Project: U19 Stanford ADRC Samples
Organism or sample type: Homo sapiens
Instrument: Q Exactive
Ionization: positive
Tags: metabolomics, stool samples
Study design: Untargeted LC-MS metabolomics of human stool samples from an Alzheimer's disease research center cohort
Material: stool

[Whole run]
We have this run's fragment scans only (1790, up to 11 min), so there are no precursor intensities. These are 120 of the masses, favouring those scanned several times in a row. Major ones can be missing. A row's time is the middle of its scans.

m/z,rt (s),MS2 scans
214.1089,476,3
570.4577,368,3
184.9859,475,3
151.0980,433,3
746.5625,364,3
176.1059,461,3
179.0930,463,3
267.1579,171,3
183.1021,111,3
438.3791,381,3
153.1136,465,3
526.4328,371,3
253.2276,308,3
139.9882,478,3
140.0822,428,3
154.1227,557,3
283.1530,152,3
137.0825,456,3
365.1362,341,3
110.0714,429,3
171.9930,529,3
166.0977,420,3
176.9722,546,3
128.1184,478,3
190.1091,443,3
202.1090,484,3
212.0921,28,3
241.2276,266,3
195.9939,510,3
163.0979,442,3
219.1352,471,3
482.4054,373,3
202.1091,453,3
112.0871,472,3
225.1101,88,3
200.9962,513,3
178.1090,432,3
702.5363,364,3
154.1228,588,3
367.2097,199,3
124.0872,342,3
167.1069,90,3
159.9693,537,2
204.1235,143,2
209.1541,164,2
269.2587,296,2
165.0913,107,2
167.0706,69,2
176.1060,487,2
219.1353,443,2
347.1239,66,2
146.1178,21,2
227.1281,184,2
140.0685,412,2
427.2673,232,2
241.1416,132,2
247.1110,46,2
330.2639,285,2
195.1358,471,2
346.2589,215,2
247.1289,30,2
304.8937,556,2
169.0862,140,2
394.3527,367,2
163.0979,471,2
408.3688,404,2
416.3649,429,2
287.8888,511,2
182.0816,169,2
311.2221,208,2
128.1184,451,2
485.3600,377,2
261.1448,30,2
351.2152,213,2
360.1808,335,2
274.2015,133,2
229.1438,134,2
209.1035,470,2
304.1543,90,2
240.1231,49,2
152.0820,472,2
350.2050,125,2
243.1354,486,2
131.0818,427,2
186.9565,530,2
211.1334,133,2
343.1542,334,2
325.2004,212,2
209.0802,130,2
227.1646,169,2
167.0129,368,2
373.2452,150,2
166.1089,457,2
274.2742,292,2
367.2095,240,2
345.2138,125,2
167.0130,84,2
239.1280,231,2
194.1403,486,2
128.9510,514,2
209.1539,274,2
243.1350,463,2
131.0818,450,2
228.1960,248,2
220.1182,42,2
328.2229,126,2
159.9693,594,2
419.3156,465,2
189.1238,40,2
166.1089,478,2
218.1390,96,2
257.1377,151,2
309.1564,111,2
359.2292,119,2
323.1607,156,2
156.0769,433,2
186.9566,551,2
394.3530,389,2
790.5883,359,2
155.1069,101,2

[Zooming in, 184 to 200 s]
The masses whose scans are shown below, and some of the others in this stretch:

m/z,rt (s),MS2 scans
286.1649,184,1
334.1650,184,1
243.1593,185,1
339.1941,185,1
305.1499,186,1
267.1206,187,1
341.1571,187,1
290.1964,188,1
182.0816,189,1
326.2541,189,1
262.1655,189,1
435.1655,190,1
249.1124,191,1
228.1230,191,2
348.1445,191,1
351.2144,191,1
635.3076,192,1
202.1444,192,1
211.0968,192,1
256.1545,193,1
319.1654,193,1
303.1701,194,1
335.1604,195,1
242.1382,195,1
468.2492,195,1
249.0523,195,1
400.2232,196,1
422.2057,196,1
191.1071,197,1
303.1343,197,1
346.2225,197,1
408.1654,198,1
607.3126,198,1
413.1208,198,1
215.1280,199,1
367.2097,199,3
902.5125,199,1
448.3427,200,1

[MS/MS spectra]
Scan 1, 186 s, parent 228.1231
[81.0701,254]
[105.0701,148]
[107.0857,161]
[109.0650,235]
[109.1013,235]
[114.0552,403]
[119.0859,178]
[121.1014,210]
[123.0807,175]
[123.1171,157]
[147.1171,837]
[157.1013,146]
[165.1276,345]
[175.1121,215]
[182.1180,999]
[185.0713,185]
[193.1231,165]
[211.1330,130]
Likely formula C11H17NO4 ([M+H]+, ion C11H18NO4+).
Assigned peaks: m/z 81.0701 C6H9+; m/z 105.0701 C8H9+; m/z 107.0857 C8H11+; m/z 109.0650 C7H9O+; m/z 109.1013 C8H13+; m/z 114.0552 C5H8NO2+; m/z 119.0859 C9H11+; m/z 121.1014 C9H13+; m/z 123.0807 C8H11O+; m/z 123.1171 C9H15+; m/z 182.1180 C10H16NO2+ (CH2O2 lost)
Structure candidates for C11H17NO4 [M+H]+, most likely first: 0.20 CCC(C)C(C(=O)O)N1C(=O)CC(C)C1=O; 0.80 something else

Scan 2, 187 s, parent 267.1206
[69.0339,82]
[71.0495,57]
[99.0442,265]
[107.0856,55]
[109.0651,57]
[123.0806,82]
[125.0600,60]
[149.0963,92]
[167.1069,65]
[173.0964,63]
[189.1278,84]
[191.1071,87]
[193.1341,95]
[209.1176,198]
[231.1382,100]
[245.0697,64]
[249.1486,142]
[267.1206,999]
Likely formula C12H20O5 ([M+Na]+, ion C12H20NaO5+).
Assigned peaks: m/z 69.0339 C4H5O+; m/z 71.0495 C4H7O+; m/z 99.0442 C5H7O2+; m/z 107.0856 C8H11+; m/z 109.0651 C7H9O+; m/z 123.0806 C8H11O+; m/z 125.0600 C7H9O2+; m/z 149.0963 C10H13O+; m/z 167.1069 C10H15O2+; m/z 173.0964 C12H13O+; m/z 191.1071 C12H15O2+; m/z 209.1176 C12H17O3+; m/z 267.1206 precursor

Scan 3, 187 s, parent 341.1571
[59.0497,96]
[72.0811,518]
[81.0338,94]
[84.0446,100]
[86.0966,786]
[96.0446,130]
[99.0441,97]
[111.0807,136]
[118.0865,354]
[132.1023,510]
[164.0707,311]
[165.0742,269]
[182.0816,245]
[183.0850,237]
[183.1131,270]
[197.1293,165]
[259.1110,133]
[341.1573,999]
Fragments with one fitting formula: 132.1023 C6H14NO2+, 118.0865 C5H12NO2+, 111.0807 C7H11O+, 99.0441 C5H7O2+, 96.0446 C5H6NO+, 86.0966 C5H12N+, 84.0446 C4H6NO+, 81.0338 C5H5O+, 72.0811 C4H10N+, 59.0497 C3H7O+.

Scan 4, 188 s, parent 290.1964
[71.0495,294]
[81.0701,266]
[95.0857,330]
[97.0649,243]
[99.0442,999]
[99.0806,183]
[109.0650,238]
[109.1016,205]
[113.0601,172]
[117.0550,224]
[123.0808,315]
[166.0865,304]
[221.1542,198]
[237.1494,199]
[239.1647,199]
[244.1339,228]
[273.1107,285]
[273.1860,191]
Ion formula probably C14H28NO5+.
Assigned peaks: m/z 71.0495 C4H7O+; m/z 81.0701 C6H9+; m/z 95.0857 C7H11+; m/z 97.0649 C6H9O+; m/z 99.0442 C5H7O2+; m/z 99.0806 C6H11O+; m/z 109.0650 C7H9O+; m/z 109.1016 C8H13+; m/z 113.0601 C6H9O2+; m/z 117.0550 C5H9O3+; m/z 123.0808 C8H11O+; m/z 237.1494 C14H21O3+ (2 H2O + NH3 lost)

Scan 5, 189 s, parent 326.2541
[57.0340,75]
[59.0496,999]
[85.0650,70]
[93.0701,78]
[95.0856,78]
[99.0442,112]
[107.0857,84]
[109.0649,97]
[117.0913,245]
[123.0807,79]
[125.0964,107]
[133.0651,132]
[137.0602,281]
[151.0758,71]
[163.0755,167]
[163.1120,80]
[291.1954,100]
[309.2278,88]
Likely PPG (5), CC(O)COC(C)COC(C)COC(C)COC(C)CO or a close isomer (C15H32O6, [M+NH4]+). Likely class: Organooxygen compounds.
Assigned peaks: m/z 57.0340 C3H5O+; m/z 59.0496 C3H7O+; m/z 85.0650 C5H9O+; m/z 93.0701 C7H9+; m/z 95.0856 C7H11+; m/z 99.0442 C5H7O2+; m/z 107.0857 C8H11+; m/z 109.0649 C7H9O+; m/z 117.0913 C6H13O2+; m/z 123.0807 C8H11O+; m/z 125.0964 C8H13O+; m/z 133.0651 C9H9O+; m/z 137.0602 C8H9O2+; m/z 151.0758 C9H11O2+; m/z 163.1120 C11H15O+; m/z 309.2278 C15H33O6+ (NH3 lost)
Structure candidates for C15H32O6 [M+NH4]+, most likely first: 0.27 PPG (5), CC(O)COC(C)COC(C)COC(C)COC(C)CO; 0.15 OCCCOCCCOCCCOCCCOCCCO; 0.58 something else

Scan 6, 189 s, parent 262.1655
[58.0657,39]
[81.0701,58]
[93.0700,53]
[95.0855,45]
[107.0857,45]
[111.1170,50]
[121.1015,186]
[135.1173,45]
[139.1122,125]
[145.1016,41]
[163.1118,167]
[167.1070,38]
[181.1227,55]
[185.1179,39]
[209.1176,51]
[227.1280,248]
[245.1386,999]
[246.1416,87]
Comes out with scan 2, and the two masses fit one molecule, C12H20O5, as [M+Na]+ there and [M+NH4]+ here. The ion is then C12H24NO5+.
Assigned peaks: m/z 81.0701 C6H9+; m/z 93.0700 C7H9+; m/z 95.0855 C7H11+; m/z 107.0857 C8H11+; m/z 111.1170 C8H15+; m/z 121.1015 C9H13+; m/z 135.1173 C10H15+; m/z 139.1122 C9H15O+; m/z 145.1016 C11H13+; m/z 163.1118 C11H15O+; m/z 181.1227 C11H17O2+; m/z 209.1176 C12H17O3+ (2 H2O + NH3 lost); m/z 227.1280 C12H19O4+ (H2O + NH3 lost); m/z 245.1386 C12H21O5+ (NH3 lost)

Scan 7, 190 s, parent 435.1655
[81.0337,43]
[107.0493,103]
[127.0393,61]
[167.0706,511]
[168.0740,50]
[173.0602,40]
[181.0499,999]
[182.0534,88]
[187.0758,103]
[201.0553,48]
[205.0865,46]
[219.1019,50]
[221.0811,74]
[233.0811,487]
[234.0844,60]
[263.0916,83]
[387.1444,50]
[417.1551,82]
Likely formula C22H26O9 ([M+H]+, ion C22H27O9+). Likely class: Furanoid lignans.
Assigned peaks: m/z 81.0337 C5H5O+; m/z 107.0493 C7H7O+; m/z 127.0393 C6H7O3+; m/z 167.0706 C9H11O3+; m/z 181.0499 C9H9O4+; m/z 187.0758 C12H11O2+; m/z 201.0553 C12H9O3+; m/z 205.0865 C12H13O3+; m/z 219.1019 C13H15O3+; m/z 221.0811 C12H13O4+; m/z 233.0811 C13H13O4+; m/z 263.0916 C14H15O5+; m/z 387.1444 C21H23O7+ (CH4O2 lost); m/z 417.1551 C22H25O8+ (H2O lost)
Structure candidates for C22H26O9 [M+H]+, most likely first: 0.45 Ciwujiatone, COc1cc(C(=O)C2COC(c3cc(OC)c(O)c(OC)c3)C2CO)cc(OC)c1O; 0.03 COc1cc(C2OCC3C2COC3(O)c2cc(OC)c(O)c(OC)c2)cc(OC)c1O (in silico); 0.52 something else

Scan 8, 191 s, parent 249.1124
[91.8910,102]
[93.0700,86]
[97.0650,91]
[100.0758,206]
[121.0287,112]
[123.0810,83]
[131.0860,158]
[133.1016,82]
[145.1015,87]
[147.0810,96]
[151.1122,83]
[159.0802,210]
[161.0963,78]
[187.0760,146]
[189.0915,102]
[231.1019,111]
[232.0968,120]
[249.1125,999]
Likely formula C14H16O4 ([M+H]+, ion C14H17O4+).
Assigned peaks: m/z 93.0700 C7H9+; m/z 97.0650 C6H9O+; m/z 121.0287 C7H5O2+; m/z 123.0810 C8H11O+; m/z 131.0860 C10H11+; m/z 133.1016 C10H13+; m/z 145.1015 C11H13+; m/z 147.0810 C10H11O+; m/z 151.1122 C10H15O+ (C4H2O3 lost); m/z 159.0802 C11H11O+ (C3H6O3 lost); m/z 161.0963 C11H13O+ (C3H4O3 lost); m/z 187.0760 C12H11O2+ (C2H6O2 lost); m/z 189.0915 C12H13O2+ (C2H4O2 lost); m/z 231.1019 C14H15O3+ (H2O lost); m/z 249.1125 precursor

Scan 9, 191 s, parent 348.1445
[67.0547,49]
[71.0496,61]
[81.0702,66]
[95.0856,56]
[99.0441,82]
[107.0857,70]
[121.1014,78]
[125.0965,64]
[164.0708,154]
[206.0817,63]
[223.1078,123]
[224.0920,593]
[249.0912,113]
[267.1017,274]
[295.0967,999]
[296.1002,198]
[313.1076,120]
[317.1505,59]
The ion is C18H22NO6+.
Assigned peaks: m/z 67.0547 C5H7+; m/z 71.0496 C4H7O+; m/z 81.0702 C6H9+; m/z 95.0856 C7H11+; m/z 99.0441 C5H7O2+; m/z 107.0857 C8H11+; m/z 121.1014 C9H13+; m/z 125.0965 C8H13O+; m/z 164.0708 C9H10NO2+; m/z 206.0817 C11H12NO3+; m/z 224.0920 C11H14NO4+; m/z 249.0912 C17H13O2+; m/z 267.1017 C17H15O3+; m/z 295.0967 C18H15O4+ (2 H2O + NH3 lost); m/z 313.1076 C18H17O5+ (H2O + NH3 lost)

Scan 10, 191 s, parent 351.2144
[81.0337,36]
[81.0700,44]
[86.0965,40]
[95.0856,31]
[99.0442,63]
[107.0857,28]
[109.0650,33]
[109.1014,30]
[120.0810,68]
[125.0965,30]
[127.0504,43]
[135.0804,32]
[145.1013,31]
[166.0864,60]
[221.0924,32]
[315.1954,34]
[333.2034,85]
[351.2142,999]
Ranked ion formulas (unconfirmed): C16H27N6O3+, score 0.88. Top candidate: [M+H]+ of C16H26N6O3. If C16H27N6O3+: assigned ions: 333.2034 C16H25N6O2+, 221.0924 C11H13N2O3+, 166.0864 C9H12NO2+, 145.1013 C11H13+, 135.0804 C9H11O+, 127.0504 C5H7N2O2+, 125.0965 C8H13O+, 120.0810 C8H10N+, 109.1014 C8H13+, 109.0650 C7H9O+, 107.0857 C8H11+, 99.0442 C5H7O2+, 95.0856 C7H11+, 86.0965 C5H12N+, 81.0700 C6H9+, 81.0337 C5H5O+. Neutral losses: H2O to 333.2034.

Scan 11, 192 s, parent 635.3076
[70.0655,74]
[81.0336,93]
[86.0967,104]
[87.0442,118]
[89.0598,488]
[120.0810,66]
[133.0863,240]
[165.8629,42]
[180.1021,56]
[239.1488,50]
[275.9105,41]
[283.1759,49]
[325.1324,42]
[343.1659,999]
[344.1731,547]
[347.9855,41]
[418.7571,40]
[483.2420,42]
Ion formula probably C34H43N4O8+. This scan alone may not settle the call.
Assigned peaks: m/z 70.0655 C4H8N+; m/z 81.0336 C5H5O+; m/z 86.0967 C5H12N+; m/z 87.0442 C4H7O2+; m/z 120.0810 C8H10N+; m/z 180.1021 C10H14NO2+; m/z 239.1488 C10H23O6+; m/z 343.1659 C19H23N2O4+; m/z 344.1731 C19H24N2O4+•

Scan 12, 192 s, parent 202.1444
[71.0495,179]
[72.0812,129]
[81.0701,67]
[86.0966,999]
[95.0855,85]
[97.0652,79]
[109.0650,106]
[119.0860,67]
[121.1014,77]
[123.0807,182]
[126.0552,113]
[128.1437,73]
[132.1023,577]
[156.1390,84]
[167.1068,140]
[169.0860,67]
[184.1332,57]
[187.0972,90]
The ion is C10H20NO3+. Likely class: Carboxylic acids and derivatives.
Assigned peaks: m/z 71.0495 C4H7O+; m/z 72.0812 C4H10N+; m/z 81.0701 C6H9+; m/z 86.0966 C5H12N+; m/z 95.0855 C7H11+; m/z 97.0652 C6H9O+; m/z 109.0650 C7H9O+; m/z 119.0860 C9H11+; m/z 121.1014 C9H13+; m/z 123.0807 C8H11O+; m/z 128.1437 C8H18N+ (C2H2O3 lost); m/z 132.1023 C6H14NO2+ (C4H6O lost); m/z 156.1390 C9H18NO+ (CH2O2 lost); m/z 167.1068 C10H15O2+ (H2O + NH3 lost); m/z 184.1332 C10H18NO2+ (H2O lost)

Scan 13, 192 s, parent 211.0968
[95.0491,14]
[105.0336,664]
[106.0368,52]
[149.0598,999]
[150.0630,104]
[M+H]+ of C11H14O4; a weak lead is 2-(2-Hydroxyethoxy)ethyl benzoate, O=C(OCCOCCO)c1ccccc1 or something close to it. Likely class: Benzene and substituted derivatives.
Assigned peaks: m/z 105.0336 C7H5O+; m/z 149.0598 C9H9O2+ (C2H6O2 lost)
Structure candidates for C11H14O4 [M+H]+, most likely first: 0.44 2-(2-Hydroxyethoxy)ethyl benzoate, O=C(OCCOCCO)c1ccccc1; 0.56 something else

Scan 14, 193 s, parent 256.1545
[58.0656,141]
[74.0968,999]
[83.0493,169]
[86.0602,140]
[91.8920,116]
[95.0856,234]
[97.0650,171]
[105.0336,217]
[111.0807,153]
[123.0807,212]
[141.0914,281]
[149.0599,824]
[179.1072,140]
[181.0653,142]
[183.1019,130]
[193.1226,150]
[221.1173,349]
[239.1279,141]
The ion is C13H22NO4+.
Assigned peaks: m/z 83.0493 C5H7O+; m/z 95.0856 C7H11+; m/z 97.0650 C6H9O+; m/z 105.0336 C7H5O+; m/z 111.0807 C7H11O+; m/z 123.0807 C8H11O+; m/z 141.0914 C8H13O2+; m/z 179.1072 C11H15O2+ (C2H7NO2 lost); m/z 183.1019 C10H15O3+ (C3H7NO lost); m/z 193.1226 C12H17O2+ (CH5NO2 lost); m/z 221.1173 C13H17O3+ (H2O + NH3 lost); m/z 239.1279 C13H19O4+ (NH3 lost)

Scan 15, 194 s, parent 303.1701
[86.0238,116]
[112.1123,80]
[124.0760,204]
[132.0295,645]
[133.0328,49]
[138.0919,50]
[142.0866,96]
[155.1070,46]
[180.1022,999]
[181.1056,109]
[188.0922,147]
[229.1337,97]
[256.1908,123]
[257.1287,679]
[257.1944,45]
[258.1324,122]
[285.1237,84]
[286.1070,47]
Neutral losses: C2H6O to 257.1287. Fragments with one fitting formula: 142.0866 C7H12NO2+, 124.0760 C7H10NO+, 112.1123 C7H14N+, 86.0238 C3H4NO2+.

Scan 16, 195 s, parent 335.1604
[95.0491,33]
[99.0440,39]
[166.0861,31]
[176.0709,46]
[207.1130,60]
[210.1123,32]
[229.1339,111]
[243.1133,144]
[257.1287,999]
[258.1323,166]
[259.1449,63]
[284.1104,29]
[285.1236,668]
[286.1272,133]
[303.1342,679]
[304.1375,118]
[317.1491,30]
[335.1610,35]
Likely formula C17H22N2O5 ([M+H]+, ion C17H23N2O5+).
Assigned peaks: m/z 176.0709 C10H10NO2+; m/z 207.1130 C11H15N2O2+; m/z 229.1339 C14H17N2O+; m/z 243.1133 C14H15N2O2+ (C3H8O3 lost); m/z 257.1287 C15H17N2O2+ (C2H6O3 lost); m/z 259.1449 C15H19N2O2+ (C2H4O3 lost); m/z 285.1236 C16H17N2O3+; m/z 303.1342 C16H19N2O4+ (CH4O lost); m/z 335.1610 precursor

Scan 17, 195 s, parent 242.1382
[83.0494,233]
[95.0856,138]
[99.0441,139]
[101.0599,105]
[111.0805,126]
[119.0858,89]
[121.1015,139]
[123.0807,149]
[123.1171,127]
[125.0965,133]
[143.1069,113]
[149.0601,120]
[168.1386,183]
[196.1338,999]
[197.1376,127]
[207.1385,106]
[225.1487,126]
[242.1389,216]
Likely formula C12H19NO4 ([M+H]+, ion C12H20NO4+).
Assigned peaks: m/z 83.0494 C5H7O+; m/z 95.0856 C7H11+; m/z 99.0441 C5H7O2+; m/z 101.0599 C5H9O2+; m/z 111.0805 C7H11O+; m/z 119.0858 C9H11+; m/z 121.1015 C9H13+; m/z 123.0807 C8H11O+; m/z 123.1171 C9H15+; m/z 125.0965 C8H13O+; m/z 143.1069 C8H15O2+ (C4H5NO2 lost); m/z 149.0601 C9H9O2+; m/z 168.1386 C10H18NO+ (C2H2O3 lost); m/z 196.1338 C11H18NO2+ (CH2O2 lost); m/z 242.1389 precursor
Structure candidates for C12H19NO4 [M+H]+, most likely first: 0.07 CCC(C)(C)C(=O)C(=O)N1CCCC1C(=O)O; 0.04 CCCCCCC(=O)N1C(=O)CCC1C(=O)O (in silico); 0.89 something else

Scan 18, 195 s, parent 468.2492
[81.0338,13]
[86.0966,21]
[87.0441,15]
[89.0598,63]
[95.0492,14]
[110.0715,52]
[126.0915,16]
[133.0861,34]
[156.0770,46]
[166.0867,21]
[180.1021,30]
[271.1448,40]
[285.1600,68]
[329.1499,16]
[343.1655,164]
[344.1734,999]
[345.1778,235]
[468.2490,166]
Ion formula probably C26H34N3O5+. This scan alone may not settle the call.
Assigned peaks: m/z 110.0715 C5H8N3+; m/z 156.0770 C6H10N3O2+; m/z 285.1600 C17H21N2O2+; m/z 343.1655 C19H23N2O4+; m/z 344.1734 C19H24N2O4+•; m/z 468.2490 precursor

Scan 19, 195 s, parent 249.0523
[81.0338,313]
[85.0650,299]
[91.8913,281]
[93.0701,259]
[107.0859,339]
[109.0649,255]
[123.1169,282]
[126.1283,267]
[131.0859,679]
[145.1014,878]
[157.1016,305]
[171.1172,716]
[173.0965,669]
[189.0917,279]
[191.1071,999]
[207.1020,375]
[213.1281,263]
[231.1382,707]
Ion formula probably C11H14KO4+. This scan alone may not settle the call.

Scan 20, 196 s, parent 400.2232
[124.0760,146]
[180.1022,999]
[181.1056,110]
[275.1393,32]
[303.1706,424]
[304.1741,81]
Level 4: C22H29N3O4 | [M+H]+.
Assigned peaks: m/z 124.0760 C7H10NO+; m/z 180.1022 C10H14NO2+; m/z 303.1706 C17H23N2O3+ (C5H7NO lost)

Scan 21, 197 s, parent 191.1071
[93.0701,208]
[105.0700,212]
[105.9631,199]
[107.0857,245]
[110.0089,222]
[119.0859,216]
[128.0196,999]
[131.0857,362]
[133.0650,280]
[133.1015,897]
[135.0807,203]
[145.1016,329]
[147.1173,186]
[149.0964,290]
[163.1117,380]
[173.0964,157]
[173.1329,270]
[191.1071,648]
The ion is C12H15O2+.
Assigned peaks: m/z 93.0701 C7H9+ (C5H6O2 lost); m/z 105.0700 C8H9+ (C4H6O2 lost); m/z 107.0857 C8H11+ (C4H4O2 lost); m/z 119.0859 C9H11+ (C3H4O2 lost); m/z 131.0857 C10H11+ (C2H4O2 lost); m/z 133.0650 C9H9O+ (C3H6O lost); m/z 133.1015 C10H13+ (C2H2O2 lost); m/z 135.0807 C9H11O+ (C3H4O lost); m/z 145.1016 C11H13+ (CH2O2 lost); m/z 147.1173 C11H15+ (CO2 lost); m/z 149.0964 C10H13O+ (C2H2O lost); m/z 163.1117 C11H15O+ (CO lost); m/z 173.0964 C12H13O+ (H2O lost); m/z 191.1071 precursor

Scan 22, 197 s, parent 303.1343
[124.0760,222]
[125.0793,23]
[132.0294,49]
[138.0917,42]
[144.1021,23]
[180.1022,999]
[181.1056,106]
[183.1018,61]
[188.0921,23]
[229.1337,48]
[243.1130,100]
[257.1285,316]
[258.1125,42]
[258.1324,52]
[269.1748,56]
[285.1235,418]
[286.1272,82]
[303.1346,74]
The ion is C16H19N2O4+.
Assigned peaks: m/z 124.0760 C7H10NO+; m/z 132.0294 C4H6NO4+; m/z 138.0917 C8H12NO+; m/z 180.1022 C10H14NO2+; m/z 183.1018 C10H15O3+; m/z 229.1337 C14H17N2O+ (C2H2O3 lost); m/z 243.1130 C14H15N2O2+ (C2H4O2 lost); m/z 257.1285 C15H17N2O2+ (CH2O2 lost); m/z 258.1125 C15H16NO3+ (CH3NO lost); m/z 285.1235 C16H17N2O3+ (H2O lost); m/z 303.1346 precursor

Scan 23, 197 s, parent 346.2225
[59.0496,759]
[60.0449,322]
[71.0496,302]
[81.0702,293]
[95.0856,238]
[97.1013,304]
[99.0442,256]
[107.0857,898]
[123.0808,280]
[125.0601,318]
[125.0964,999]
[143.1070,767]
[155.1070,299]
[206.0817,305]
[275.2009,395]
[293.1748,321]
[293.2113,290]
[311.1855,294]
Ion formula probably C17H32NO6+.
Assigned peaks: m/z 59.0496 C3H7O+; m/z 71.0496 C4H7O+; m/z 81.0702 C6H9+; m/z 95.0856 C7H11+; m/z 97.1013 C7H13+; m/z 99.0442 C5H7O2+; m/z 107.0857 C8H11+; m/z 123.0808 C8H11O+; m/z 125.0601 C7H9O2+; m/z 125.0964 C8H13O+; m/z 143.1070 C8H15O2+; m/z 155.1070 C9H15O2+; m/z 293.1748 C17H25O4+ (2 H2O + NH3 lost); m/z 311.1855 C17H27O5+ (H2O + NH3 lost)

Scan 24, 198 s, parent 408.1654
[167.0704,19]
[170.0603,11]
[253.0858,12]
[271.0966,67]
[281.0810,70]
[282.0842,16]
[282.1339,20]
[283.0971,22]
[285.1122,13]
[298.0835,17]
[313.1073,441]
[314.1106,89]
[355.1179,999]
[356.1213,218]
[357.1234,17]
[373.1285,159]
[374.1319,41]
[M+NH4]+ of C20H22O8; best candidate, uncertain: COc1cc(CCC(=O)O)cc(-c2cc(CCC(=O)O)cc(OC)c2O)c1O.
Assigned peaks: m/z 271.0966 C16H15O4+; m/z 281.0810 C17H13O4+; m/z 313.1073 C18H17O5+; m/z 355.1179 C20H19O6+ (2 H2O + NH3 lost); m/z 373.1285 C20H21O7+ (H2O + NH3 lost)
Structure candidates for C20H22O8 [M+NH4]+, most likely first: 0.64 COc1cc(CCC(=O)O)cc(-c2cc(CCC(=O)O)cc(OC)c2O)c1O; 0.36 something else

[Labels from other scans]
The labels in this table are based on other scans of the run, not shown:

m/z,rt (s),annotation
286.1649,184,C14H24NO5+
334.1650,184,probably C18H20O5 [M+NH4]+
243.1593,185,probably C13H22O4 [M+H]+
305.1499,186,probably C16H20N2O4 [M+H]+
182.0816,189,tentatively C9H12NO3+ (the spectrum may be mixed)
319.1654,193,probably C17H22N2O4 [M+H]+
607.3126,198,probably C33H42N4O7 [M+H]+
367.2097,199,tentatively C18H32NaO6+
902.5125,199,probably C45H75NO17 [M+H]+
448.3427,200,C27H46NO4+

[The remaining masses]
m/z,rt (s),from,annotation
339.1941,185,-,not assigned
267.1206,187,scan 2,probably C12H20O5 [M+Na]+
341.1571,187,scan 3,not assigned
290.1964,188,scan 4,tentatively C14H28NO5+
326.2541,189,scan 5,"likely PPG (5) or an isomer, C15H32O6 [M+NH4]+, usually a lab contaminant"
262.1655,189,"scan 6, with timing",probably [M+NH4]+ of the molecule that gives 267.1206 (C12H20O5)
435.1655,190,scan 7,probably C22H26O9 [M+H]+
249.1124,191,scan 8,probably C14H16O4 [M+H]+
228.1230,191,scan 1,probably C11H17NO4 [M+H]+
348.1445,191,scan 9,C18H22NO6+
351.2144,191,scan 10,not assigned
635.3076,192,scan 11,tentatively C34H43N4O8+
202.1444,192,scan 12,C10H20NO3+
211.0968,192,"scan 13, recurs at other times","tentatively 2-(2-Hydroxyethoxy)ethyl benzoate or an isomer, C11H14O4 [M+H]+, usually a lab contaminant (perhaps background, or a peak's tail)"
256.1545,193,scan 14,C13H22NO4+
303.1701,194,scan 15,not assigned
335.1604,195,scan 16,probably C17H22N2O5 [M+H]+
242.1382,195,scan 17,probably C12H19NO4 [M+H]+
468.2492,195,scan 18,tentatively C26H34N3O5+
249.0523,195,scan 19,tentatively C11H14KO4+
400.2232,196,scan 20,probably C22H29N3O4 [M+H]+
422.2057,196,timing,probably [M+Na]+ of the molecule that gives 400.2232 (C22H29N3O4)
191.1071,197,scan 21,C12H15O2+
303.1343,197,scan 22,C16H19N2O4+
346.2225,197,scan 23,tentatively C17H32NO6+
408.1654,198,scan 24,"tentatively COc1cc(CCC(=O)O)cc(-c2cc(CCC(=O)O)cc(OC)c2O)c1O, C20H22O8 [M+NH4]+"
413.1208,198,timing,probably [M+Na]+ of the molecule that gives 408.1654 (C20H22O8)
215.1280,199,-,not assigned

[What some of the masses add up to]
- At 187 s, 2 masses probably come from one molecule, C12H20O5: 267.1206 [M+Na]+ and 262.1655 [M+NH4]+.
- At 196 s, 2 masses probably come from one molecule, C22H29N3O4: 400.2232 [M+H]+ and 422.2057 [M+Na]+.
- At 198 s, 2 masses probably come from one molecule, tentatively COc1cc(CCC(=O)O)cc(-c2cc(CCC(=O)O)cc(OC)c2O)c1O (C20H22O8): 408.1654 [M+NH4]+ and 413.1208 [M+Na]+.